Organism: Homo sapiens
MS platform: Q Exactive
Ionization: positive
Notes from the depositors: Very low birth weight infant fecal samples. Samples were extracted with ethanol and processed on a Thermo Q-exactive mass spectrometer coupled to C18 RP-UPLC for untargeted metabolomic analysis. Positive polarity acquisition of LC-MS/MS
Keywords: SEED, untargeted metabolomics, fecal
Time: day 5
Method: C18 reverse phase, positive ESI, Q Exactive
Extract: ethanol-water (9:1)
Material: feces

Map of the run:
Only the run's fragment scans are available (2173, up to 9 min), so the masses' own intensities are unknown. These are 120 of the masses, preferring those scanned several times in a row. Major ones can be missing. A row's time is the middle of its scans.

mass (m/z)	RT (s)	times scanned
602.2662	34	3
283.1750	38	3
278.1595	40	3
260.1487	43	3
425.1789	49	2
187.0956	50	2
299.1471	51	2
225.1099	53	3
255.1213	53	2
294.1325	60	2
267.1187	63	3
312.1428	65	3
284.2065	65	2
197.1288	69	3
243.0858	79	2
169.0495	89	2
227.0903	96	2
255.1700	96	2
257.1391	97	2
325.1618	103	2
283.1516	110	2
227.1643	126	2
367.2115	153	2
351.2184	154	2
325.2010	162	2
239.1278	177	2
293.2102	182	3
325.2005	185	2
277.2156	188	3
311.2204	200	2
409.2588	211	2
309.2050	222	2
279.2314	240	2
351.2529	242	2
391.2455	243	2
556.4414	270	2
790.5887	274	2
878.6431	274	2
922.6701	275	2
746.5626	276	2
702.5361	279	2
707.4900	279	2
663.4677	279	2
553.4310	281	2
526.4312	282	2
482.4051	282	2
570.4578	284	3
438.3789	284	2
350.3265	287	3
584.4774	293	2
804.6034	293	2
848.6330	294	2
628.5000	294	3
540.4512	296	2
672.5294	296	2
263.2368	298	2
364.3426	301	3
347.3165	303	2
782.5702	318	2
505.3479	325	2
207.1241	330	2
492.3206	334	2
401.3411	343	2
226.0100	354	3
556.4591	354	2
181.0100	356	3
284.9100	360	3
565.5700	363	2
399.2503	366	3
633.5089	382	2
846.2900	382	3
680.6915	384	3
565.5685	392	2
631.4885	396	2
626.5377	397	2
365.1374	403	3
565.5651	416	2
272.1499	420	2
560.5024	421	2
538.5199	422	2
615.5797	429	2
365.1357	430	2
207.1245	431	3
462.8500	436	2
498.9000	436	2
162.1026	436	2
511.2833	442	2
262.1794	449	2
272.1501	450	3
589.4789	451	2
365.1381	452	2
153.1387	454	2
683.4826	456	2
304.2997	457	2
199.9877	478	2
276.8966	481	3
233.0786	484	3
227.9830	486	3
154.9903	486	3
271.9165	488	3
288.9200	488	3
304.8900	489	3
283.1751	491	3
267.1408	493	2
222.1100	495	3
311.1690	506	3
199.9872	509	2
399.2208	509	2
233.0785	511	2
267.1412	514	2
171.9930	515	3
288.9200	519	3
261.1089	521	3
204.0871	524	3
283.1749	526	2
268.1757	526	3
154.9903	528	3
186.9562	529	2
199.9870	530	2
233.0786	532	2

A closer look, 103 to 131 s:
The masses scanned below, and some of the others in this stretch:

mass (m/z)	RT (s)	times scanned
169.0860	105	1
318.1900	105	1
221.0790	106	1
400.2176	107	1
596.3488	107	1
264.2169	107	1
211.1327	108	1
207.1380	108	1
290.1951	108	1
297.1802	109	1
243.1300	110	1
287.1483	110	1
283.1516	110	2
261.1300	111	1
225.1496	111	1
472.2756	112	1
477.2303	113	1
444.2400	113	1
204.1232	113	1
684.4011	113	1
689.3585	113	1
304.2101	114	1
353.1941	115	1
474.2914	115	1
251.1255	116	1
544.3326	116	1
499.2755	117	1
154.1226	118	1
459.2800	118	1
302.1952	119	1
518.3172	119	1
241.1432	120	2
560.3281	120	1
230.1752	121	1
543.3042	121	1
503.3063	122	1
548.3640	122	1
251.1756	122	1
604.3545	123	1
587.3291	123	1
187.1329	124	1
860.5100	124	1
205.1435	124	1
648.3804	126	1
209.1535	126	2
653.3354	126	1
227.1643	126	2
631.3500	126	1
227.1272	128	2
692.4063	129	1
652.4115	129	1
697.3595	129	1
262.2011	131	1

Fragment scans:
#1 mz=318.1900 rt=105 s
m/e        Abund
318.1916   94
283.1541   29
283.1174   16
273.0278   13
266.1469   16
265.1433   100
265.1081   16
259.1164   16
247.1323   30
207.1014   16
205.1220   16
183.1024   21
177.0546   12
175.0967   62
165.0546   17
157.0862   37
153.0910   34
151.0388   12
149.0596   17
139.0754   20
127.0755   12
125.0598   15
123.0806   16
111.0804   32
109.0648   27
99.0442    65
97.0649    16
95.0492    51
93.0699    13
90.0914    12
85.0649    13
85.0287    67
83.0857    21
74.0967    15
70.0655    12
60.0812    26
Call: acylcarnitine; CAR 8:1;O2; C15H27NO6; [M+H]+.
Fragment ions: 318.1916 = C15H28NO6+ (precursor); 283.1541 = C15H23O5+; 265.1433 = C15H21O4+; 259.1164 = C12H19O6+; 247.1323 = C15H19O3+; 207.1014 = C12H15O3+; 205.1220 = C13H17O2+; 183.1024 = C10H15O3+; 175.0967 = C8H15O4+; 165.0546 = C9H9O3+; 157.0862 = C8H13O3+; 153.0910 = C9H13O2+; 151.0388 = C8H7O3+; 149.0596 = C9H9O2+; 139.0754 = C8H11O2+; 127.0755 = C7H11O2+; 125.0598 = C7H9O2+; 123.0806 = C8H11O+; 111.0804 = C7H11O+; 109.0648 = C7H9O+; 99.0442 = C5H7O2+; 97.0649 = C6H9O+; 95.0492 = C6H7O+; 93.0699 = C7H9+; 90.0914 = C4H12NO+; 85.0649 = C5H9O+; 85.0287 = C4H5O2+; 83.0857 = C6H11+; 74.0967 = C4H12N+; 70.0655 = C4H8N+; 60.0812 = C3H10N+

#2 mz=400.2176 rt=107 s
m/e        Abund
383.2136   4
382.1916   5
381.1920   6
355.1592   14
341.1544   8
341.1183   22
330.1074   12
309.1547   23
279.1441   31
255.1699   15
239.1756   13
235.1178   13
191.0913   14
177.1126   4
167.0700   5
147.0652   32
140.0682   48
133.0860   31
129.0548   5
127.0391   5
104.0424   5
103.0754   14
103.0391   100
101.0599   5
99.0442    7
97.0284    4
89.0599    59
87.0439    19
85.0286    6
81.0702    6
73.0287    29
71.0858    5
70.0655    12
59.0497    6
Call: Likely formula C16H30O10 ([M+NH4]+, ion C16H34NO10+). Estimated probability 0.78.
Fragment ions: 355.1592 = C14H27O10+; 309.1547 = C13H25O8+; 279.1441 = C12H23O7+; 235.1178 = C10H19O6+; 191.0913 = C8H15O5+; 177.1126 = C8H17O4+; 167.0700 = C9H11O3+; 147.0652 = C6H11O4+; 133.0860 = C6H13O3+; 129.0548 = C6H9O3+; 127.0391 = C6H7O3+; 103.0754 = C5H11O2+; 103.0391 = C4H7O3+; 101.0599 = C5H9O2+; 99.0442 = C5H7O2+; 97.0284 = C5H5O2+; 89.0599 = C4H9O2+; 87.0439 = C4H7O2+; 85.0286 = C4H5O2+; 81.0702 = C6H9+; 73.0287 = C3H5O2+; 71.0858 = C5H11+; 59.0497 = C3H7O+

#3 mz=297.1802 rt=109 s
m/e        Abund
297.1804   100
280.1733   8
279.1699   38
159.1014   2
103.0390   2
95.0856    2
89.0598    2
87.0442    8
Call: Likely formula C15H24N2O4 ([M+H]+, ion C15H25N2O4+). Estimated probability 0.90.
Fragment ions: 297.1804 = C15H25N2O4+ (precursor); 279.1699 = C15H23N2O3+; 159.1014 = C8H15O3+; 103.0390 = C4H7O3+; 95.0856 = C7H11+; 87.0442 = C4H7O2+

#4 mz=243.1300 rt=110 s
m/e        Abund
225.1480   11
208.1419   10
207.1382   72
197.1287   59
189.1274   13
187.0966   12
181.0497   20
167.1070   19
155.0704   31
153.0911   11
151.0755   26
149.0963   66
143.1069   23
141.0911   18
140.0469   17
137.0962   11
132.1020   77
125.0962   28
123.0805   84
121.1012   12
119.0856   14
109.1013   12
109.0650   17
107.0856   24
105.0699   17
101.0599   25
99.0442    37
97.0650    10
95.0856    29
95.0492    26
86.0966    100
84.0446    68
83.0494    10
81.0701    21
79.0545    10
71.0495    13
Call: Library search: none. No confident formula. Small ions: 86.0966 C5H12N+. Possible markers: 86.0966 (leucine or isoleucine immonium).

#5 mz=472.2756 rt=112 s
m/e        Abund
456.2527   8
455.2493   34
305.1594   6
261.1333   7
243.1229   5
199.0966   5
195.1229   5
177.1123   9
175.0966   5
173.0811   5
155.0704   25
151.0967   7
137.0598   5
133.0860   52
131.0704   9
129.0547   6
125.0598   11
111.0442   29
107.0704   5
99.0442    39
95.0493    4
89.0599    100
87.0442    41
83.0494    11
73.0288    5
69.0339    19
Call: Likely formula C20H38O11 ([M+NH4]+, ion C20H42NO11+). Estimated probability 0.97.
Structure candidates for C20H38O11 [M+NH4]+, most likely first: OCCOCCOCCOCCOC1COC2C(OCCOCCOCCO)COC12 (in silico), p=0.12; OCCOCCOCCOCCOC=COC=COCCOCCOCCOCCO (in silico), p=0.03; not listed, p=0.85
Fragment ions: 455.2493 = C20H39O11+; 243.1229 = C12H19O5+; 199.0966 = C10H15O4+; 195.1229 = C8H19O5+; 177.1123 = C8H17O4+; 175.0966 = C8H15O4+; 173.0811 = C8H13O4+; 155.0704 = C8H11O3+; 151.0967 = C6H15O4+; 137.0598 = C8H9O2+; 133.0860 = C6H13O3+; 131.0704 = C6H11O3+; 129.0547 = C6H9O3+; 125.0598 = C7H9O2+; 111.0442 = C6H7O2+; 107.0704 = C4H11O3+; 99.0442 = C5H7O2+; 95.0493 = C6H7O+; 89.0599 = C4H9O2+; 87.0442 = C4H7O2+; 83.0494 = C5H7O+; 73.0288 = C3H5O2+; 69.0339 = C4H5O+

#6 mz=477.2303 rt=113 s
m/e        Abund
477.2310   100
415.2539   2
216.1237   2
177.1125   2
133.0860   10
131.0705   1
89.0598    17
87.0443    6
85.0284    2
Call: Comes out with scan 5, and together they fit one molecule, C20H38O11, as [M+NH4]+ there and [M+Na]+ here. Going by this scan only: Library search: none. No confident formula. Small ions: 89.0598 C4H9O2+, 87.0443 C4H7O2+, 85.0284 C4H5O2+. Possible markers: 89.0598 (polyethylene glycol unit).

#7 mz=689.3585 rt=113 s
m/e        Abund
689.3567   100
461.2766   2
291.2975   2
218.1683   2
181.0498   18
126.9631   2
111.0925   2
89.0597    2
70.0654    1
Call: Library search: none. No confident formula. Small ions: 111.0925 C6H11N2+, 89.0597 C4H9O2+, 70.0654 C4H8N+.

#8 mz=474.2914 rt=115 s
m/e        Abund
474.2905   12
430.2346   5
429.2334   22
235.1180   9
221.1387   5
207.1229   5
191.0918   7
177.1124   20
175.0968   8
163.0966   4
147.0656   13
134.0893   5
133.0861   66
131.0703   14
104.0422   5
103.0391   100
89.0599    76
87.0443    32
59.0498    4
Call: Likely formula C20H40O11 ([M+NH4]+, ion C20H44NO11+). Estimated probability 0.98.
Structure candidates for C20H40O11 [M+NH4]+, most likely first: CCOC(=O)COCCOCCOCCOCCOCCOCCOCCOCCO (in silico), p=0.19; not listed, p=0.81
Fragment ions: 474.2905 = C20H44NO11+ (precursor); 429.2334 = C18H37O11+; 235.1180 = C10H19O6+; 221.1387 = C10H21O5+; 207.1229 = C9H19O5+; 191.0918 = C8H15O5+; 177.1124 = C8H17O4+; 175.0968 = C8H15O4+; 163.0966 = C7H15O4+; 147.0656 = C6H11O4+; 133.0861 = C6H13O3+; 131.0703 = C6H11O3+; 103.0391 = C4H7O3+; 89.0599 = C4H9O2+; 87.0443 = C4H7O2+; 59.0498 = C3H7O+

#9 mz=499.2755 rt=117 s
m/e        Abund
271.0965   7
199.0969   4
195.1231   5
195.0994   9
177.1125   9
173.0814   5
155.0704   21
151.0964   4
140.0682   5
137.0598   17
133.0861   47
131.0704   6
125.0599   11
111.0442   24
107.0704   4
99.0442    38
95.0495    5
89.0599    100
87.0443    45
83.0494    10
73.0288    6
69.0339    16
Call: Likely formula C22H42O12 ([M+H]+, ion C22H43O12+). Estimated probability 0.92.
Structure candidates for C22H42O12 [M+H]+, most likely first: OCCOCCOCCOCCOC1COC2C(OCCOCCOCCOCCO)COC12, p=0.43; O=C(CCCCC(=O)OCCOCCOCCOCCO)OCCOCCOCCOCCO, p=0.11; not listed, p=0.46
Fragment ions: 271.0965 = C16H15O4+; 199.0969 = C10H15O4+; 195.1231 = C8H19O5+; 177.1125 = C8H17O4+; 173.0814 = C8H13O4+; 155.0704 = C8H11O3+; 151.0964 = C6H15O4+; 137.0598 = C8H9O2+; 133.0861 = C6H13O3+; 131.0704 = C6H11O3+; 125.0599 = C7H9O2+; 111.0442 = C6H7O2+; 107.0704 = C4H11O3+; 99.0442 = C5H7O2+; 95.0495 = C6H7O+; 89.0599 = C4H9O2+; 87.0443 = C4H7O2+; 83.0494 = C5H7O+; 73.0288 = C3H5O2+; 69.0339 = C4H5O+

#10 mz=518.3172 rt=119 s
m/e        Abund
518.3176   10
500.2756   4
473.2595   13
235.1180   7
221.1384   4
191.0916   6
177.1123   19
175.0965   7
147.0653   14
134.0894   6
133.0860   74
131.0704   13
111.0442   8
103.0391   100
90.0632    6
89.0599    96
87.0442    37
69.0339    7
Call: Likely formula C22H44O12 ([M+NH4]+, ion C22H48NO12+). Estimated probability 0.92. Likely class: Carboxylic acids and derivatives.
Structure candidates for C22H44O12 [M+NH4]+, most likely first: CCOC(=O)COCCOCCOCCOCCOCCOCCOCCOCCOCCO (in silico), p=0.20; COC(=O)CCOCCOCCOCCOCCOCCOCCOCCOCCOCCO, p=0.03; not listed, p=0.77
Fragment ions: 518.3176 = C22H48NO12+ (precursor); 473.2595 = C20H41O12+; 235.1180 = C10H19O6+; 221.1384 = C10H21O5+; 191.0916 = C8H15O5+; 177.1123 = C8H17O4+; 175.0965 = C8H15O4+; 147.0653 = C6H11O4+; 133.0860 = C6H13O3+; 131.0704 = C6H11O3+; 111.0442 = C6H7O2+; 103.0391 = C4H7O3+; 89.0599 = C4H9O2+; 87.0442 = C4H7O2+; 69.0339 = C4H5O+

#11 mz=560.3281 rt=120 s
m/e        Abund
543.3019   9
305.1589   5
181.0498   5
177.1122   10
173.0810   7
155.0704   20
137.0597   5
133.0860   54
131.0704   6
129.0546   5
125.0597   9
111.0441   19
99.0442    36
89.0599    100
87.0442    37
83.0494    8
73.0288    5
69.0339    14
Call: Likely formula C24H46O13 ([M+NH4]+, ion C24H50NO13+). Estimated probability 0.98.
Fragment ions: 543.3019 = C24H47O13+; 305.1589 = C14H25O7+; 181.0498 = C9H9O4+; 177.1122 = C8H17O4+; 173.0810 = C8H13O4+; 155.0704 = C8H11O3+; 137.0597 = C8H9O2+; 133.0860 = C6H13O3+; 131.0704 = C6H11O3+; 129.0546 = C6H9O3+; 125.0597 = C7H9O2+; 111.0441 = C6H7O2+; 99.0442 = C5H7O2+; 89.0599 = C4H9O2+; 87.0442 = C4H7O2+; 83.0494 = C5H7O+; 73.0288 = C3H5O2+; 69.0339 = C4H5O+

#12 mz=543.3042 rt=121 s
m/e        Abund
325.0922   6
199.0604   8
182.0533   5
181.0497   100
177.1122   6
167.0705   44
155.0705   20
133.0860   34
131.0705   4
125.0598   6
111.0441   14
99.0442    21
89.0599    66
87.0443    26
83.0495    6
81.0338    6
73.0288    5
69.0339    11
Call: Elutes with scan 11, and together they fit one molecule, C24H46O13, as [M+NH4]+ there and [M+H]+ here. So this ion is probably C24H47O13+.
Structure candidates for C24H46O13 [M+H]+, most likely first: OCCOCCOCCOCCOCCOC1COC2C(OCCOCCOCCOCCO)COC12 (in silico), p=0.09; O=C(O)CCCCC(=O)OCCOCCOCCOCCOCCOCCOCCOCCOCCO, p=0.04; not listed, p=0.87
Fragment ions: 199.0604 = C9H11O5+; 181.0497 = C9H9O4+; 177.1122 = C8H17O4+; 167.0705 = C9H11O3+; 155.0705 = C8H11O3+; 133.0860 = C6H13O3+; 131.0705 = C6H11O3+; 125.0598 = C7H9O2+; 111.0441 = C6H7O2+; 99.0442 = C5H7O2+; 89.0599 = C4H9O2+; 87.0443 = C4H7O2+; 83.0495 = C5H7O+; 81.0338 = C5H5O+; 73.0288 = C3H5O2+; 69.0339 = C4H5O+

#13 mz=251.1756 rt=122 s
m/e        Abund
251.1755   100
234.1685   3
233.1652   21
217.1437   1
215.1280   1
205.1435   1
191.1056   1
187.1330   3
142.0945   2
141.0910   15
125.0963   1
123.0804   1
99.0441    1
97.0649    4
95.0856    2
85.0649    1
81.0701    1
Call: Ion formula probably C14H23N2O2+. Estimated probability 0.88.
Fragment ions: 251.1755 = C14H23N2O2+ (precursor); 233.1652 = C14H21N2O+; 191.1056 = C12H15O2+; 141.0910 = C8H13O2+; 125.0963 = C8H13O+; 123.0804 = C8H11O+; 99.0441 = C5H7O2+; 97.0649 = C6H9O+; 95.0856 = C7H11+; 85.0649 = C5H9O+; 81.0701 = C6H9+

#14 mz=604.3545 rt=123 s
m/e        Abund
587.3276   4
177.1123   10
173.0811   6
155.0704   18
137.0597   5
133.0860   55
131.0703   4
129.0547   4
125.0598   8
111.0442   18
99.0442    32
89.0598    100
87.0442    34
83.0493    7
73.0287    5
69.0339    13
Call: Likely formula C26H50O14 ([M+NH4]+, ion C26H54NO14+). Estimated probability 0.96.
Fragment ions: 587.3276 = C26H51O14+; 177.1123 = C8H17O4+; 173.0811 = C8H13O4+; 155.0704 = C8H11O3+; 137.0597 = C8H9O2+; 133.0860 = C6H13O3+; 131.0703 = C6H11O3+; 129.0547 = C6H9O3+; 125.0598 = C7H9O2+; 111.0442 = C6H7O2+; 99.0442 = C5H7O2+; 89.0598 = C4H9O2+; 87.0442 = C4H7O2+; 83.0493 = C5H7O+; 73.0287 = C3H5O2+; 69.0339 = C4H5O+

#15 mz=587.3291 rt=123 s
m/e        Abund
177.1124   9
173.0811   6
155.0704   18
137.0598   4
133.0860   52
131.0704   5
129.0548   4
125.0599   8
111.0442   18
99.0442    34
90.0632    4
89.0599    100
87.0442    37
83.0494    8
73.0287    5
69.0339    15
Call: Elutes with scan 14, and the two masses fit one molecule, C26H50O14, as [M+NH4]+ there and [M+H]+ here. So this ion is probably C26H51O14+.
Fragment ions: 177.1124 = C8H17O4+; 173.0811 = C8H13O4+; 155.0704 = C8H11O3+; 137.0598 = C8H9O2+; 133.0860 = C6H13O3+; 131.0704 = C6H11O3+; 129.0548 = C6H9O3+; 125.0599 = C7H9O2+; 111.0442 = C6H7O2+; 99.0442 = C5H7O2+; 89.0599 = C4H9O2+; 87.0442 = C4H7O2+; 83.0494 = C5H7O+; 73.0287 = C3H5O2+; 69.0339 = C4H5O+

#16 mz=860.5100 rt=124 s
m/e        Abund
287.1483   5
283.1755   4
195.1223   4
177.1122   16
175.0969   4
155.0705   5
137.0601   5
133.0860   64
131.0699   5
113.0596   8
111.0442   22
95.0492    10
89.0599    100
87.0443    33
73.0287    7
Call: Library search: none. No confident formula. Small ions: 89.0599 C4H9O2+, 87.0443 C4H7O2+, 73.0287 C3H5O2+. Possible markers: 89.0599 (polyethylene glycol unit).

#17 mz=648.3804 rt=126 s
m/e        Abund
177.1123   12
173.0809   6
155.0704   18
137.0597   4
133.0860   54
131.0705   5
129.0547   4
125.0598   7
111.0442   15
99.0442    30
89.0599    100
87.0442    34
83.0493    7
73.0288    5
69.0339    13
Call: Likely formula C28H54O15 ([M+NH4]+, ion C28H58NO15+). Estimated probability 0.96.
Structure candidates for C28H54O15 [M+NH4]+, most likely first: OCCOCCOCCOCCOCCOCCOC1COC2C(OCCOCCOCCOCCOCCO)COC12 (in silico), p=0.14; not listed, p=0.86
Fragment ions: 177.1123 = C8H17O4+; 173.0809 = C8H13O4+; 155.0704 = C8H11O3+; 137.0597 = C8H9O2+; 133.0860 = C6H13O3+; 131.0705 = C6H11O3+; 129.0547 = C6H9O3+; 125.0598 = C7H9O2+; 111.0442 = C6H7O2+; 99.0442 = C5H7O2+; 89.0599 = C4H9O2+; 87.0442 = C4H7O2+; 83.0493 = C5H7O+; 73.0288 = C3H5O2+; 69.0339 = C4H5O+

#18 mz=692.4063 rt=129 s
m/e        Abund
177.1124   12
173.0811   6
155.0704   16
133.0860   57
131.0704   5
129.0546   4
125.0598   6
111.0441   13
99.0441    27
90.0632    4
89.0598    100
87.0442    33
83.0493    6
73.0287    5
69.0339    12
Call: Likely formula C30H58O16 ([M+NH4]+, ion C30H62NO16+). Estimated probability 0.98.
Fragment ions: 177.1124 = C8H17O4+; 173.0811 = C8H13O4+; 155.0704 = C8H11O3+; 133.0860 = C6H13O3+; 131.0704 = C6H11O3+; 129.0546 = C6H9O3+; 125.0598 = C7H9O2+; 111.0441 = C6H7O2+; 99.0441 = C5H7O2+; 89.0598 = C4H9O2+; 87.0442 = C4H7O2+; 83.0493 = C5H7O+; 73.0287 = C3H5O2+; 69.0339 = C4H5O+

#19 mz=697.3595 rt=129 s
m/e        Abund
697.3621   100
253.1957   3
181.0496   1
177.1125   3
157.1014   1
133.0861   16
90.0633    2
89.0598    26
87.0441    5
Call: Elutes with scan 18, and the two masses fit one molecule, C30H58O16, as [M+NH4]+ there and [M+Na]+ here. That would make the ion C30H58NaO16+.
Fragment ions: 697.3621 = C30H58NaO16+ (precursor); 253.1957 = C19H25+; 181.0496 = C9H9O4+; 177.1125 = C8H17O4+; 157.1014 = C12H13+; 133.0861 = C6H13O3+; 89.0598 = C4H9O2+; 87.0441 = C4H7O2+

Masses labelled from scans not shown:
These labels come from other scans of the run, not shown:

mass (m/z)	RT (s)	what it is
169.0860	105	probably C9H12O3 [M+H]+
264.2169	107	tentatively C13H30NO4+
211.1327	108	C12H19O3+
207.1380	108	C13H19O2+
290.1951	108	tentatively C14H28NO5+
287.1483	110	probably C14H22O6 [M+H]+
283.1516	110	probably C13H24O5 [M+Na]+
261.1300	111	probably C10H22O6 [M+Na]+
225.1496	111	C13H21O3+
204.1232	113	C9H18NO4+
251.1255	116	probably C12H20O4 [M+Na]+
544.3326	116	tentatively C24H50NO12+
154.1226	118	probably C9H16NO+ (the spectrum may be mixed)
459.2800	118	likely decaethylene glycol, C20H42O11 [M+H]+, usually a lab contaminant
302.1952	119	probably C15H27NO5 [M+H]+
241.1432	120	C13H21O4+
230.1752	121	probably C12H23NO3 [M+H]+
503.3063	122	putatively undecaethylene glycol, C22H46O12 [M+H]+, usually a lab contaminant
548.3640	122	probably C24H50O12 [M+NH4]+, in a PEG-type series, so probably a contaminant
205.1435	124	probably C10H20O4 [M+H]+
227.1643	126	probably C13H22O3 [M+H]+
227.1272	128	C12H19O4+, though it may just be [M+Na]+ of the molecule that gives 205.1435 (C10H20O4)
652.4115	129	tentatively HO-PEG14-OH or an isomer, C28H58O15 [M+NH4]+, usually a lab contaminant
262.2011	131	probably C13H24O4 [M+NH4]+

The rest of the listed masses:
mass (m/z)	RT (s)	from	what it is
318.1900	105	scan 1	CAR 8:1;O2, C15H27NO6 [M+H]+
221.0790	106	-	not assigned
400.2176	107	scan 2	probably C16H30O10 [M+NH4]+
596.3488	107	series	probably a PEG-type polymer or detergent, in a series with steps of C2H4O
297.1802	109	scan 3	probably C15H24N2O4 [M+H]+
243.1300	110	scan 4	not assigned
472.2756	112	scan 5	probably C20H38O11 [M+NH4]+
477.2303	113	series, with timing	probably [M+Na]+ of the molecule that gives 472.2756 (C20H38O11)
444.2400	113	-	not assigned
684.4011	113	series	probably a PEG-type polymer or detergent, in a series with steps of C2H4O
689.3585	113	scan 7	not assigned
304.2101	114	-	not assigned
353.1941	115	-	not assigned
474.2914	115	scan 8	probably C20H40O11 [M+NH4]+
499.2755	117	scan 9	probably C22H42O12 [M+H]+
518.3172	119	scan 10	probably C22H44O12 [M+NH4]+
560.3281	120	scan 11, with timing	probably [M+NH4]+ of the molecule that gives 543.3042 (C24H46O13)
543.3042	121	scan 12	probably C24H46O13 [M+H]+
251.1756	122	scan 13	tentatively C14H23N2O2+
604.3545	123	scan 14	probably C26H50O14 [M+NH4]+, in a PEG-type series, so probably a contaminant
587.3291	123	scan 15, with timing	probably [M+H]+ of the molecule that gives 604.3545 (C26H50O14), in a PEG-type series, so probably a contaminant
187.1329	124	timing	probably [M+H-H2O]+ of the molecule that gives 205.1435 (C10H20O4)
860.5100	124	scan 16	not assigned
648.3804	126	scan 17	probably C28H54O15 [M+NH4]+, in a PEG-type series, so probably a contaminant
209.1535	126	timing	probably [M+H-H2O]+ of the molecule that gives 227.1643 (C13H22O3)
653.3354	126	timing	probably [M+Na]+ of the molecule that gives 648.3804 (C28H54O15), in a PEG-type series, so probably a contaminant
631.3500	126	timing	probably [M+H]+ of the molecule that gives 648.3804 (C28H54O15), in a PEG-type series, so probably a contaminant
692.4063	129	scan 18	probably C30H58O16 [M+NH4]+, in a PEG-type series, so probably a contaminant
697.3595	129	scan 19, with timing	probably [M+Na]+ of the molecule that gives 692.4063 (C30H58O16), in a PEG-type series, so probably a contaminant

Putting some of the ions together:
- At 112 s, 2 masses probably come from one molecule, C20H38O11: 472.2756 [M+NH4]+ and 477.2303 [M+Na]+.
- At 121 s, 2 masses probably come from one molecule, C24H46O13: 543.3042 [M+H]+ and 560.3281 [M+NH4]+.
- At 123 s, 2 masses probably come from one molecule, C26H50O14, in a PEG-type series, so probably a contaminant: 604.3545 [M+NH4]+ and 587.3291 [M+H]+.
- At 124 s, 2 masses probably come from one molecule, C10H20O4: 205.1435 [M+H]+ and 187.1329 [M+H-H2O]+.
- At 126 s, 3 masses probably come from one molecule, C28H54O15, in a PEG-type series, so probably a contaminant: 648.3804 [M+NH4]+, 631.3500 [M+H]+ and 653.3354 [M+Na]+.
- At 126 s, 2 masses probably come from one molecule, C13H22O3: 227.1643 [M+H]+ and 209.1535 [M+H-H2O]+.
- At 129 s, 2 masses probably come from one molecule, C30H58O16, in a PEG-type series, so probably a contaminant: 692.4063 [M+NH4]+ and 697.3595 [M+Na]+.